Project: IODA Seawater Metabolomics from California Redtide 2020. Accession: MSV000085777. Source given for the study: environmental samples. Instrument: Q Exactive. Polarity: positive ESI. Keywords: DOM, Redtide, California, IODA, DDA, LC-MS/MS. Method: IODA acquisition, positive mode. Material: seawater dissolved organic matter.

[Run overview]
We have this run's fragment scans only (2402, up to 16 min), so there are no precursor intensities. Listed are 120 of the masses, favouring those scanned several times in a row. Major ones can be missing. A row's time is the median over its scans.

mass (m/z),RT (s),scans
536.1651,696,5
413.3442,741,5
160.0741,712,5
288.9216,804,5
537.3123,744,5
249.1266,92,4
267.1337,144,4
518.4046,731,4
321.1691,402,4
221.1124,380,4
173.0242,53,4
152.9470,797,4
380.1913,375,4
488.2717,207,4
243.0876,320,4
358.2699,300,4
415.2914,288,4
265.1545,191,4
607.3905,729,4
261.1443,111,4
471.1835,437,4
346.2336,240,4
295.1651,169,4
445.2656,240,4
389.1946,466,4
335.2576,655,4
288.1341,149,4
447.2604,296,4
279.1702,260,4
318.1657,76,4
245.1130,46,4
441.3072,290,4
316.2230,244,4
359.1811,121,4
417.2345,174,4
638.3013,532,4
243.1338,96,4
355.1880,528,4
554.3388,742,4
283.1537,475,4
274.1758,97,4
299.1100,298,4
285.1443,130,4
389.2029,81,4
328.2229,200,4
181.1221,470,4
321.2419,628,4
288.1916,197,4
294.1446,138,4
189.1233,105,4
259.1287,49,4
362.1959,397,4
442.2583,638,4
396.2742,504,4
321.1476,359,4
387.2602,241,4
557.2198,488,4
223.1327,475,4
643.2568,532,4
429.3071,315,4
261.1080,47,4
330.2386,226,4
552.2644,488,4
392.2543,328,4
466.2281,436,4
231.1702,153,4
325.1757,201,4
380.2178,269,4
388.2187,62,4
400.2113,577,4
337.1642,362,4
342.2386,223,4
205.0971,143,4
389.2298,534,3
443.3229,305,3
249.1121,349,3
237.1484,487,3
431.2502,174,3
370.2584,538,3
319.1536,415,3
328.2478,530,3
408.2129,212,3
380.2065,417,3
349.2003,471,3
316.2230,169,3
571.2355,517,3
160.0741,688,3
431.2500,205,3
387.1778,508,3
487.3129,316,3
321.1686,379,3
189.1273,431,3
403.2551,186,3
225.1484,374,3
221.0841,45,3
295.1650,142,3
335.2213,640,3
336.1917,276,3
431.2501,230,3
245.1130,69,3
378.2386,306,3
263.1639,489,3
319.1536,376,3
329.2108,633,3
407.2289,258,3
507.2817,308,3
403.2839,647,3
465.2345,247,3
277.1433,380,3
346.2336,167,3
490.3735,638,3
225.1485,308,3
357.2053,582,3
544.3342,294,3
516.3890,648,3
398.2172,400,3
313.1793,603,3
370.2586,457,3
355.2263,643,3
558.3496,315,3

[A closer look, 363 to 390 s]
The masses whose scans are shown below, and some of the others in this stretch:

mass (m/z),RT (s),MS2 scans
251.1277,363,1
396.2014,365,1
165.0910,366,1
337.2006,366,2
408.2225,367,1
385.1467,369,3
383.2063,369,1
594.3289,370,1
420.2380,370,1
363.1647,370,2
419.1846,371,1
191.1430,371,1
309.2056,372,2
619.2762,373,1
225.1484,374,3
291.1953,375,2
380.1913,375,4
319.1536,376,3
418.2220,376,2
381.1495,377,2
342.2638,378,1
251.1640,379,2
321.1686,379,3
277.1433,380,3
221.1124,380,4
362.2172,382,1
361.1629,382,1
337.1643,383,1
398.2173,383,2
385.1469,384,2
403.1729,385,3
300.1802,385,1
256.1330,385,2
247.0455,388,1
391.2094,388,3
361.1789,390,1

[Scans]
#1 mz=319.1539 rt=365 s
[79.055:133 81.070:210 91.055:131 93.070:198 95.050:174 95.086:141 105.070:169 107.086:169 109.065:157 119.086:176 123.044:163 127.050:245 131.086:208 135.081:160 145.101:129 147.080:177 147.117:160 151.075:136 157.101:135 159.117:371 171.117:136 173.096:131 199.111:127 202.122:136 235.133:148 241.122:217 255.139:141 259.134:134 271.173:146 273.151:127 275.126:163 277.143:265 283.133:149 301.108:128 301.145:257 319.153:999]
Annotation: The ion is C18H23O5+. Confidence 0.99.
Peaks:
319.153 C18H23O5+ (precursor)
283.133 C18H19O3+ (loss of 2 H2O)
277.143 C16H21O4+ (loss of C2H2O)
259.134 C16H19O3+ (loss of C2H4O2)
255.139 C17H19O2+ (loss of CH2O2 + H2O)
241.122 C16H17O2+ (loss of C2H6O3)
235.133 C14H19O3+ (loss of C4H4O2)
199.111 C14H15O+
173.096 C12H13O+
171.117 C13H15+
159.117 C12H15+
157.101 C12H13+
151.075 C9H11O2+
147.117 C11H15+
147.080 C10H11O+
135.081 C9H11O+
123.044 C7H7O2+
119.086 C9H11+
109.065 C7H9O+
107.086 C8H11+
105.070 C8H9+
95.086 C7H11+
95.050 C6H7O+
93.070 C7H9+
91.055 C7H7+
81.070 C6H9+
79.055 C6H7+

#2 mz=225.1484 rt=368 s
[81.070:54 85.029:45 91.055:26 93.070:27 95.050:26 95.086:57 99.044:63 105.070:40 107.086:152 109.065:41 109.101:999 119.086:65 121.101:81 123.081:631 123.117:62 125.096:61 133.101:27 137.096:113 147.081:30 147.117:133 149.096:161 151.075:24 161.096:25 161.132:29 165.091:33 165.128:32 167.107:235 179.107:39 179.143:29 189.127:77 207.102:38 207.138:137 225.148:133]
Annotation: Ion C13H21O3+, likely [M+H]+ of C13H20O3; structure open. Confidence 0.87.
Peaks:
225.148 C13H21O3+ (precursor)
207.138 C13H19O2+ (loss of H2O)
189.127 C13H17O+ (loss of 2 H2O)
167.107 C10H15O2+ (loss of C3H6O)
149.096 C10H13O+ (loss of C3H8O2)
147.117 C11H15+ (loss of C2H6O3)
137.096 C9H13O+ (loss of C4H8O2)
125.096 C8H13O+
123.117 C9H15+
123.081 C8H11O+
119.086 C9H11+
109.101 C8H13+
109.065 C7H9O+
107.086 C8H11+
99.044 C5H7O2+
95.086 C7H11+
85.029 C4H5O2+
81.070 C6H9+

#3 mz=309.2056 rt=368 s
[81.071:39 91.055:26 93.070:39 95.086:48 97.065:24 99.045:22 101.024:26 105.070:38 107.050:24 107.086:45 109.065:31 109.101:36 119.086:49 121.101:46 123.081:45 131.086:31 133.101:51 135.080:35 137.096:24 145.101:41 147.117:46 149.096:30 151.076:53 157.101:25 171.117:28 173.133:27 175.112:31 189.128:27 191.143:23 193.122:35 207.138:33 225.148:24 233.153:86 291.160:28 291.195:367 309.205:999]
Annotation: The ion is C18H29O4+. Confidence 0.98.
Peaks:
309.205 C18H29O4+ (precursor)
291.195 C18H27O3+ (loss of H2O)
233.153 C15H21O2+ (loss of C3H8O2)
225.148 C13H21O3+ (loss of C5H8O)
207.138 C13H19O2+
193.122 C12H17O2+
191.143 C13H19O+
189.128 C13H17O+
175.112 C12H15O+
173.133 C13H17+
157.101 C12H13+
151.076 C9H11O2+
149.096 C10H13O+
147.117 C11H15+
137.096 C9H13O+
135.080 C9H11O+
123.081 C8H11O+
119.086 C9H11+
109.101 C8H13+
109.065 C7H9O+
107.086 C8H11+
107.050 C7H7O+
105.070 C8H9+
101.024 C4H5O3+
99.045 C5H7O2+
97.065 C6H9O+
95.086 C7H11+
93.070 C7H9+
91.055 C7H7+
81.071 C6H9+

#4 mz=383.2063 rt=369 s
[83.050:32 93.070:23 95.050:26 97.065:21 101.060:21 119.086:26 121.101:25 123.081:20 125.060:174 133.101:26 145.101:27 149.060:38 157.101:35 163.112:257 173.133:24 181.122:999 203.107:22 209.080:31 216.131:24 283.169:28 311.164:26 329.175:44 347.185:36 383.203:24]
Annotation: Tentative composition C20H31O7+. Confidence 0.81.
Peaks:
383.203 C20H31O7+ (precursor)
329.175 C20H25O4+ (loss of 3 H2O)
181.122 C11H17O2+
163.112 C11H15O+
125.060 C7H9O2+

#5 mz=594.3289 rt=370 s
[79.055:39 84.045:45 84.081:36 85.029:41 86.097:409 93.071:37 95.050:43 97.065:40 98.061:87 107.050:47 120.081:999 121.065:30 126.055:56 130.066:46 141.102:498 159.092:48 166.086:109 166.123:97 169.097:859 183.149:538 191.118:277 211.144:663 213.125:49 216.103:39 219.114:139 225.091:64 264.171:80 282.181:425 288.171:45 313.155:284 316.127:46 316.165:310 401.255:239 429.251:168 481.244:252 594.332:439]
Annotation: Ion C32H44N5O6+, likely [M+H]+ of C32H43N5O6; structure open. Confidence 0.99. Likely class: Polypeptides.
Peaks:
594.332 C32H44N5O6+ (precursor)
481.244 C26H33N4O5+
429.251 C23H33N4O4+
401.255 C22H33N4O3+
316.165 C17H22N3O3+
313.155 C18H21N2O3+
288.171 C16H22N3O2+
282.181 C14H24N3O3+
264.171 C14H22N3O2+
225.091 C15H13O2+
219.114 C12H15N2O2+
211.144 C11H19N2O2+
191.118 C11H15N2O+
183.149 C10H19N2O+
169.097 C8H13N2O2+
166.123 C10H16NO+
166.086 C9H12NO2+
159.092 C10H11N2+
141.102 C7H13N2O+
130.066 C9H8N+
126.055 C6H8NO2+
120.081 C8H10N+
107.050 C7H7O+
98.061 C5H8NO+
95.050 C6H7O+
86.097 C5H12N+
85.029 C4H5O2+
84.045 C4H6NO+

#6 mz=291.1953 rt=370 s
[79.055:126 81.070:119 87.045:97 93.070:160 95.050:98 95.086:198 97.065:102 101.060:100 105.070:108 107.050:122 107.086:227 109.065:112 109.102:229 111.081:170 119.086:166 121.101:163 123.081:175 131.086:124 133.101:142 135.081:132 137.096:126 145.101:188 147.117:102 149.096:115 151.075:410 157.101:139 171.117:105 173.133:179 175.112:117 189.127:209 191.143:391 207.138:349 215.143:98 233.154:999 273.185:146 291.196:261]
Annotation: The ion is C18H27O3+. Confidence 0.99.
Peaks:
291.196 C18H27O3+ (precursor)
273.185 C18H25O2+ (loss of H2O)
233.154 C15H21O2+ (loss of C3H6O)
215.143 C15H19O+ (loss of C3H8O2)
207.138 C13H19O2+ (loss of C5H8O)
191.143 C13H19O+
189.127 C13H17O+
175.112 C12H15O+
173.133 C13H17+
171.117 C13H15+
157.101 C12H13+
151.075 C9H11O2+
149.096 C10H13O+
147.117 C11H15+
137.096 C9H13O+
135.081 C9H11O+
123.081 C8H11O+
119.086 C9H11+
111.081 C7H11O+
109.102 C8H13+
109.065 C7H9O+
107.086 C8H11+
107.050 C7H7O+
105.070 C8H9+
101.060 C5H9O2+
97.065 C6H9O+
95.086 C7H11+
95.050 C6H7O+
93.070 C7H9+
87.045 C4H7O2+
81.070 C6H9+
79.055 C6H7+

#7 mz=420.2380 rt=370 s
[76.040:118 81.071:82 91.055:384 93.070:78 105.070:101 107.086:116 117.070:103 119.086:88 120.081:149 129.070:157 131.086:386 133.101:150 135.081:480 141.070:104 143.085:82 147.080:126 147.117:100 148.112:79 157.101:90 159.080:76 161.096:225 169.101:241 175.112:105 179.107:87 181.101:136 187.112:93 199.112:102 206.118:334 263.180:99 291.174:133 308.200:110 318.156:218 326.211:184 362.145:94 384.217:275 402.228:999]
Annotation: Ion C23H34NO6+, likely [M+H]+ of C23H33NO6; structure open. Confidence 0.86.
Peaks:
402.228 C23H32NO5+ (loss of H2O)
384.217 C23H30NO4+ (loss of 2 H2O)
326.211 C21H28NO2+ (loss of C2H6O4)
308.200 C21H26NO+
291.174 C21H23O+
263.180 C20H23+
206.118 C12H16NO2+
199.112 C14H15O+
187.112 C13H15O+
181.101 C14H13+
179.107 C11H15O2+
175.112 C12H15O+
169.101 C13H13+
161.096 C11H13O+
159.080 C11H11O+
157.101 C12H13+
148.112 C10H14N+
147.117 C11H15+
147.080 C10H11O+
143.085 C11H11+
141.070 C11H9+
135.081 C9H11O+
129.070 C10H9+
120.081 C8H10N+
119.086 C9H11+
117.070 C9H9+
107.086 C8H11+
105.070 C8H9+
93.070 C7H9+
91.055 C7H7+
81.071 C6H9+
76.040 C2H6NO2+

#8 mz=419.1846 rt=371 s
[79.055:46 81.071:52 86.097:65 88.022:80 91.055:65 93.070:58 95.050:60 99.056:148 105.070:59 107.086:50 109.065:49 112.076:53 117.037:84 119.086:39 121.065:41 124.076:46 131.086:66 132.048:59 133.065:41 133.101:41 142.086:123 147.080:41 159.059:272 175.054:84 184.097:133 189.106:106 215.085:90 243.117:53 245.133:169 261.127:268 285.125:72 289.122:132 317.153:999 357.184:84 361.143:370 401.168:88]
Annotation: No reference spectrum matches. Candidate ion formulas, none certain: C18H31N2O7S+ 0.45. Fragments with one fitting formula: 142.086 C7H12NO2+, 112.076 C6H10NO+, 107.086 C8H11+, 105.070 C8H9+, 99.056 C4H7N2O+, 95.050 C6H7O+, 93.070 C7H9+, 91.055 C7H7+, 86.097 C5H12N+, 81.071 C6H9+.

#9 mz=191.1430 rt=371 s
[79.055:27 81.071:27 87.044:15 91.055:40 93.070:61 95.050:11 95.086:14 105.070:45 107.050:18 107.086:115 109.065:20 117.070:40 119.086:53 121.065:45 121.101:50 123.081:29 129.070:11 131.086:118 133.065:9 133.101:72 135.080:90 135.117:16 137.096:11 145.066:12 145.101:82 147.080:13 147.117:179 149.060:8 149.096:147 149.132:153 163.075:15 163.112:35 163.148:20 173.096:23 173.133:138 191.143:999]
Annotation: The ion is C13H19O+. Confidence 1.00.
Peaks:
191.143 C13H19O+ (precursor)
173.133 C13H17+ (loss of H2O)
163.148 C12H19+ (loss of CO)
163.112 C11H15O+ (loss of C2H4)
149.132 C11H17+ (loss of C2H2O)
149.096 C10H13O+ (loss of C3H6)
147.117 C11H15+ (loss of C2H4O)
147.080 C10H11O+ (loss of C3H8)
137.096 C9H13O+ (loss of C4H6)
135.117 C10H15+ (loss of C3H4O)
135.080 C9H11O+ (loss of C4H8)
133.065 C9H9O+ (loss of C4H10)
129.070 C10H9+
123.081 C8H11O+ (loss of C5H8)
121.065 C8H9O+ (loss of C5H10)
119.086 C9H11+ (loss of C4H8O)
117.070 C9H9+ (loss of C4H10O)
109.065 C7H9O+ (loss of C6H10)
107.086 C8H11+ (loss of C5H8O)
107.050 C7H7O+ (loss of C6H12)
105.070 C8H9+ (loss of C5H10O)
95.086 C7H11+ (loss of C6H8O)
95.050 C6H7O+ (loss of C7H12)
93.070 C7H9+ (loss of C6H10O)
91.055 C7H7+
81.071 C6H9+
79.055 C6H7+

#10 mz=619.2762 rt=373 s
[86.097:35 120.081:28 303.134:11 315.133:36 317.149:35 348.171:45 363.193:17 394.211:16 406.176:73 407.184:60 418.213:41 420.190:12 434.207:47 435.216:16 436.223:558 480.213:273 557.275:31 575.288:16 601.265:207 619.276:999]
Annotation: Ion C33H39N4O8+, likely [M+H]+ of C33H38N4O8; structure open. Confidence 0.93. Likely class: Tetrapyrroles and derivatives.
Peaks:
619.276 C33H39N4O8+ (precursor)
601.265 C33H37N4O7+ (loss of H2O)
557.275 C32H37N4O5+ (loss of CH2O3)
480.213 C26H30N3O6+
436.223 C25H30N3O4+
434.207 C25H28N3O4+
418.213 C25H28N3O3+
406.176 C23H24N3O4+
348.171 C21H22N3O2+
317.149 C17H21N2O4+
315.133 C17H19N2O4+
120.081 C8H10N+
86.097 C5H12N+

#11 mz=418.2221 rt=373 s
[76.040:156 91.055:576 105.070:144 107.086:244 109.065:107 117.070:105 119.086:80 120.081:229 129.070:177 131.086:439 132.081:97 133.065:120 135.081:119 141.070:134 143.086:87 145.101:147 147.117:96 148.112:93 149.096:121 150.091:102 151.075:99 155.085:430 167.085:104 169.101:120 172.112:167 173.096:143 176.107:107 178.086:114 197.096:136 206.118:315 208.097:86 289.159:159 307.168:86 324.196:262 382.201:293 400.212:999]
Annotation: The ion is C23H32NO6+. Confidence 0.99.
Peaks:
400.212 C23H30NO5+ (loss of H2O)
382.201 C23H28NO4+ (loss of 2 H2O)
324.196 C21H26NO2+ (loss of C2H6O4)
307.168 C21H23O2+
289.159 C21H21O+
208.097 C11H14NO3+
206.118 C12H16NO2+
197.096 C14H13O+
178.086 C10H12NO2+
176.107 C11H14NO+
173.096 C12H13O+
172.112 C12H14N+
169.101 C13H13+
167.085 C13H11+
155.085 C12H11+
151.075 C9H11O2+
150.091 C9H12NO+
149.096 C10H13O+
148.112 C10H14N+
147.117 C11H15+
143.086 C11H11+
141.070 C11H9+
135.081 C9H11O+
133.065 C9H9O+
132.081 C9H10N+
129.070 C10H9+
120.081 C8H10N+
119.086 C9H11+
117.070 C9H9+
109.065 C7H9O+
107.086 C8H11+
105.070 C8H9+
91.055 C7H7+
76.040 C2H6NO2+

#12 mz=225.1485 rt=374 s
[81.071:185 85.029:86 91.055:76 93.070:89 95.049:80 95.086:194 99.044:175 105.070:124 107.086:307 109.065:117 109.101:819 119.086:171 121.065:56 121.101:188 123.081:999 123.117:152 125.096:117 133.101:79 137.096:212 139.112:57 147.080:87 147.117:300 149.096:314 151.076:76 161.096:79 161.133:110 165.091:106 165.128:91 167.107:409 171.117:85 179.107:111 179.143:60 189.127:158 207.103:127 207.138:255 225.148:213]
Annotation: Ion C13H21O3+, likely [M+H]+ of C13H20O3; structure open. Confidence 0.85.
Peaks:
225.148 C13H21O3+ (precursor)
207.138 C13H19O2+ (loss of H2O)
189.127 C13H17O+ (loss of 2 H2O)
179.143 C12H19O+ (loss of CH2O2)
179.107 C11H15O2+ (loss of C2H6O)
171.117 C13H15+ (loss of 3 H2O)
167.107 C10H15O2+ (loss of C3H6O)
165.128 C11H17O+ (loss of C2H4O2)
165.091 C10H13O2+ (loss of C3H8O)
161.133 C12H17+ (loss of CH2O2 + H2O)
161.096 C11H13O+
151.076 C9H11O2+ (loss of C4H10O)
149.096 C10H13O+ (loss of C3H8O2)
147.117 C11H15+ (loss of C2H6O3)
147.080 C10H11O+
139.112 C9H15O+ (loss of C4H6O2)
137.096 C9H13O+ (loss of C4H8O2)
125.096 C8H13O+
123.117 C9H15+
123.081 C8H11O+
121.065 C8H9O+
119.086 C9H11+
109.101 C8H13+
109.065 C7H9O+
107.086 C8H11+
105.070 C8H9+
99.044 C5H7O2+
95.086 C7H11+
95.049 C6H7O+
93.070 C7H9+
91.055 C7H7+
85.029 C4H5O2+
81.071 C6H9+

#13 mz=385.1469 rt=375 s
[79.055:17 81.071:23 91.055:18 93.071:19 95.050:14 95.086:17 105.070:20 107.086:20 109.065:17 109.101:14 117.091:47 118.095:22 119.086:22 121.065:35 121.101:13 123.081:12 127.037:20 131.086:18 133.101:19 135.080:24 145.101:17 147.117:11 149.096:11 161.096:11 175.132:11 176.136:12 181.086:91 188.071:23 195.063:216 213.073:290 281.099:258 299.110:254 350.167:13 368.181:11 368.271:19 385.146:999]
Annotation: Ion C16H26NaO9+, likely [M+Na]+ of C16H26O9; structure open. Confidence 0.98.
Peaks:
385.146 C16H26NaO9+ (precursor)
299.110 C12H20NaO7+ (loss of C4H6O2)
281.099 C12H18NaO6+
213.073 C8H14NaO5+
195.063 C8H12NaO4+
181.086 C10H13O3+
135.080 C9H11O+
127.037 C4H8NaO3+
123.081 C8H11O+
121.065 C8H9O+
119.086 C9H11+
117.091 C6H13O2+
109.101 C8H13+
109.065 C7H9O+
107.086 C8H11+
105.070 C8H9+
95.086 C7H11+
95.050 C6H7O+
93.071 C7H9+
91.055 C7H7+
81.071 C6H9+
79.055 C6H7+
Possible structures for C16H26O9 [M+Na]+ (probability):
CC(O)CC(=O)OC(C)CC(=O)OC(C)CC(=O)OC(C)CC(=O)O (0.46)
CCC(O)C(=O)OC(CC)C(=O)OC(CC)C(=O)OC(CC)C(=O)O (0.04)
not listed (0.50)

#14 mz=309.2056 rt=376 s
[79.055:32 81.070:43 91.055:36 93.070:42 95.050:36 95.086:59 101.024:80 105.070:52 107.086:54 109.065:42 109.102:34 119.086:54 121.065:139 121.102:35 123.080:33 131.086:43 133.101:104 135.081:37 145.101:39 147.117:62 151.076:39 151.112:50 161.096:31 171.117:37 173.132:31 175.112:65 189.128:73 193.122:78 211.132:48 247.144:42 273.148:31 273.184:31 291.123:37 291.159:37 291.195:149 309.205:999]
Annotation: The ion is C18H29O4+. Confidence 0.99.
Peaks:
309.205 C18H29O4+ (precursor)
291.195 C18H27O3+ (loss of H2O)
211.132 C12H19O3+ (loss of C6H10O)
193.122 C12H17O2+
189.128 C13H17O+
175.112 C12H15O+
173.132 C13H17+
161.096 C11H13O+
151.112 C10H15O+
151.076 C9H11O2+
147.117 C11H15+
135.081 C9H11O+
123.080 C8H11O+
121.065 C8H9O+
119.086 C9H11+
109.102 C8H13+
109.065 C7H9O+
107.086 C8H11+
105.070 C8H9+
101.024 C4H5O3+
95.086 C7H11+
95.050 C6H7O+
93.070 C7H9+
91.055 C7H7+
81.070 C6H9+
79.055 C6H7+

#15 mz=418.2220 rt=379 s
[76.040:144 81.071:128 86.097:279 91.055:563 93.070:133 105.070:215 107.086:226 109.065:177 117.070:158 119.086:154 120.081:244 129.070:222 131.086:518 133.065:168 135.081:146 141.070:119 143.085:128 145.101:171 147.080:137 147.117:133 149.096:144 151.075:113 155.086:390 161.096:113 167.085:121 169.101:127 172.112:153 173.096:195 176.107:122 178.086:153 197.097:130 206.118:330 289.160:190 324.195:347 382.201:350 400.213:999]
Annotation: The ion is C23H32NO6+. Confidence 0.99.
Peaks:
400.213 C23H30NO5+ (loss of H2O)
382.201 C23H28NO4+ (loss of 2 H2O)
324.195 C21H26NO2+ (loss of C2H6O4)
289.160 C21H21O+
206.118 C12H16NO2+
197.097 C14H13O+
178.086 C10H12NO2+
176.107 C11H14NO+
173.096 C12H13O+
172.112 C12H14N+
169.101 C13H13+
161.096 C11H13O+
155.086 C12H11+
151.075 C9H11O2+
149.096 C10H13O+
147.117 C11H15+
147.080 C10H11O+
143.085 C11H11+
141.070 C11H9+
135.081 C9H11O+
133.065 C9H9O+
129.070 C10H9+
120.081 C8H10N+
119.086 C9H11+
117.070 C9H9+
109.065 C7H9O+
107.086 C8H11+
105.070 C8H9+
93.070 C7H9+
91.055 C7H7+
86.097 C5H12N+
81.071 C6H9+
76.040 C2H6NO2+

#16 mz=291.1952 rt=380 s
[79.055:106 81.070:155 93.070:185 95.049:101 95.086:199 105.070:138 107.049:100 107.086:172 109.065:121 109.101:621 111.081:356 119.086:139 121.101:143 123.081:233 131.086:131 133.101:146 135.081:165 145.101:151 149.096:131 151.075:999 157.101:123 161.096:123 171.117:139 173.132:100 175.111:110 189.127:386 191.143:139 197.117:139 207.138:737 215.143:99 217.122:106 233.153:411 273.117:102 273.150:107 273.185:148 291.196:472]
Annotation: The ion is C18H27O3+. Confidence 0.99.
Peaks:
291.196 C18H27O3+ (precursor)
273.185 C18H25O2+ (loss of H2O)
233.153 C15H21O2+ (loss of C3H6O)
217.122 C14H17O2+ (loss of C4H10O)
215.143 C15H19O+ (loss of C3H8O2)
207.138 C13H19O2+ (loss of C5H8O)
197.117 C11H17O3+ (loss of C7H10)
191.143 C13H19O+
189.127 C13H17O+
175.111 C12H15O+
173.132 C13H17+
171.117 C13H15+
161.096 C11H13O+
157.101 C12H13+
151.075 C9H11O2+
149.096 C10H13O+
135.081 C9H11O+
123.081 C8H11O+
119.086 C9H11+
111.081 C7H11O+
109.101 C8H13+
109.065 C7H9O+
107.086 C8H11+
107.049 C7H7O+
105.070 C8H9+
95.086 C7H11+
95.049 C6H7O+
93.070 C7H9+
81.070 C6H9+
79.055 C6H7+

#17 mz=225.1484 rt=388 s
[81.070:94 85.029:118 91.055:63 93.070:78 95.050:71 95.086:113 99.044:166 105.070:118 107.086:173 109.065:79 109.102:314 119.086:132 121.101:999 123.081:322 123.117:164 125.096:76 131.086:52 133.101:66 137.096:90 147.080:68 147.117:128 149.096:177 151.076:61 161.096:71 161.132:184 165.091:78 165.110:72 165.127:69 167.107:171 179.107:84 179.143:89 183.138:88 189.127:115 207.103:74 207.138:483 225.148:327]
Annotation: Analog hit: Walleminone | C=C1CC(O)C(O)C(C)C(=O)CC2C1CC2(C)C | [M+H]+ | delta -28.0313 | -C2H4. 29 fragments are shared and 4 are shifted. So [M+H]+ of C13H20O3. Treat the relationship as a lead only.
Peaks:
225.148 C13H21O3+ (precursor)
207.138 C13H19O2+ (loss of H2O)
189.127 C13H17O+ (loss of 2 H2O)
179.143 C12H19O+ (loss of CH2O2)
179.107 C11H15O2+ (loss of C2H6O)
167.107 C10H15O2+ (loss of C3H6O)
165.091 C10H13O2+ (loss of C3H8O)
161.132 C12H17+ (loss of CH2O2 + H2O)
161.096 C11H13O+
151.076 C9H11O2+ (loss of C4H10O)
149.096 C10H13O+ (loss of C3H8O2)
147.117 C11H15+ (loss of C2H6O3)
137.096 C9H13O+ (loss of C4H8O2)
125.096 C8H13O+
123.117 C9H15+
123.081 C8H11O+
119.086 C9H11+
109.102 C8H13+
109.065 C7H9O+
107.086 C8H11+
105.070 C8H9+
99.044 C5H7O2+
95.086 C7H11+
95.050 C6H7O+
93.070 C7H9+
91.055 C7H7+
85.029 C4H5O2+
81.070 C6H9+

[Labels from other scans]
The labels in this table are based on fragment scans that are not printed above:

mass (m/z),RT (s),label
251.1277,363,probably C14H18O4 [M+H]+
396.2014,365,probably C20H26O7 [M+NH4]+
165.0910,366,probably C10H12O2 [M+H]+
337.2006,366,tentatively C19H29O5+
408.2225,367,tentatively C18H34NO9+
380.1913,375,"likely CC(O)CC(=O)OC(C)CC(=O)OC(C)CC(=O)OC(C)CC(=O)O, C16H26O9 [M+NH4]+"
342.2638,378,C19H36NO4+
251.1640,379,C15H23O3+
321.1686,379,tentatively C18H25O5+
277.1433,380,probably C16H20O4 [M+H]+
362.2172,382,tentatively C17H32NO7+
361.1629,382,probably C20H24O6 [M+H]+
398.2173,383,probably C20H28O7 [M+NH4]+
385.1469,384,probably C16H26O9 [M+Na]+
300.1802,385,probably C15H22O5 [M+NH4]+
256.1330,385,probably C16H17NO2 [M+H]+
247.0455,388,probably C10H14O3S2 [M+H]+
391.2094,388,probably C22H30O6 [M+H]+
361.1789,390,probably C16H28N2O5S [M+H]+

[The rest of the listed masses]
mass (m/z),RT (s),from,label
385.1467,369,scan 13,probably C16H26O9 [M+Na]+
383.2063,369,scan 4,tentatively C20H31O7+
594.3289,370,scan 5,probably C32H43N5O6 [M+H]+
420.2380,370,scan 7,probably C23H33NO6 [M+H]+
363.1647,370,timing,probably [M+H]+ of the molecule that gives 385.1467 (C16H26O9)
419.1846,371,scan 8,unassigned
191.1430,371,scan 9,C13H19O+
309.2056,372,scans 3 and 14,C18H29O4+
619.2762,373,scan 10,probably C33H38N4O8 [M+H]+
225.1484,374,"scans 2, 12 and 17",probably C13H20O3 [M+H]+
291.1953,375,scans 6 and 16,C18H27O3+
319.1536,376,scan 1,C18H23O5+
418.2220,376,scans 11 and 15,C23H32NO6+
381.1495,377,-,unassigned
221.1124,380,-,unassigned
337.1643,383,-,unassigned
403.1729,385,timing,probably [M+Na]+ of the molecule that gives 398.2173 (C20H28O7)

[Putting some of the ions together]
- At 369 s, 2 masses probably come from one molecule, C16H26O9: 385.1467 [M+Na]+ and 363.1647 [M+H]+.
- At 383 s, 2 masses probably come from one molecule, C20H28O7: 398.2173 [M+NH4]+ and 403.1729 [M+Na]+.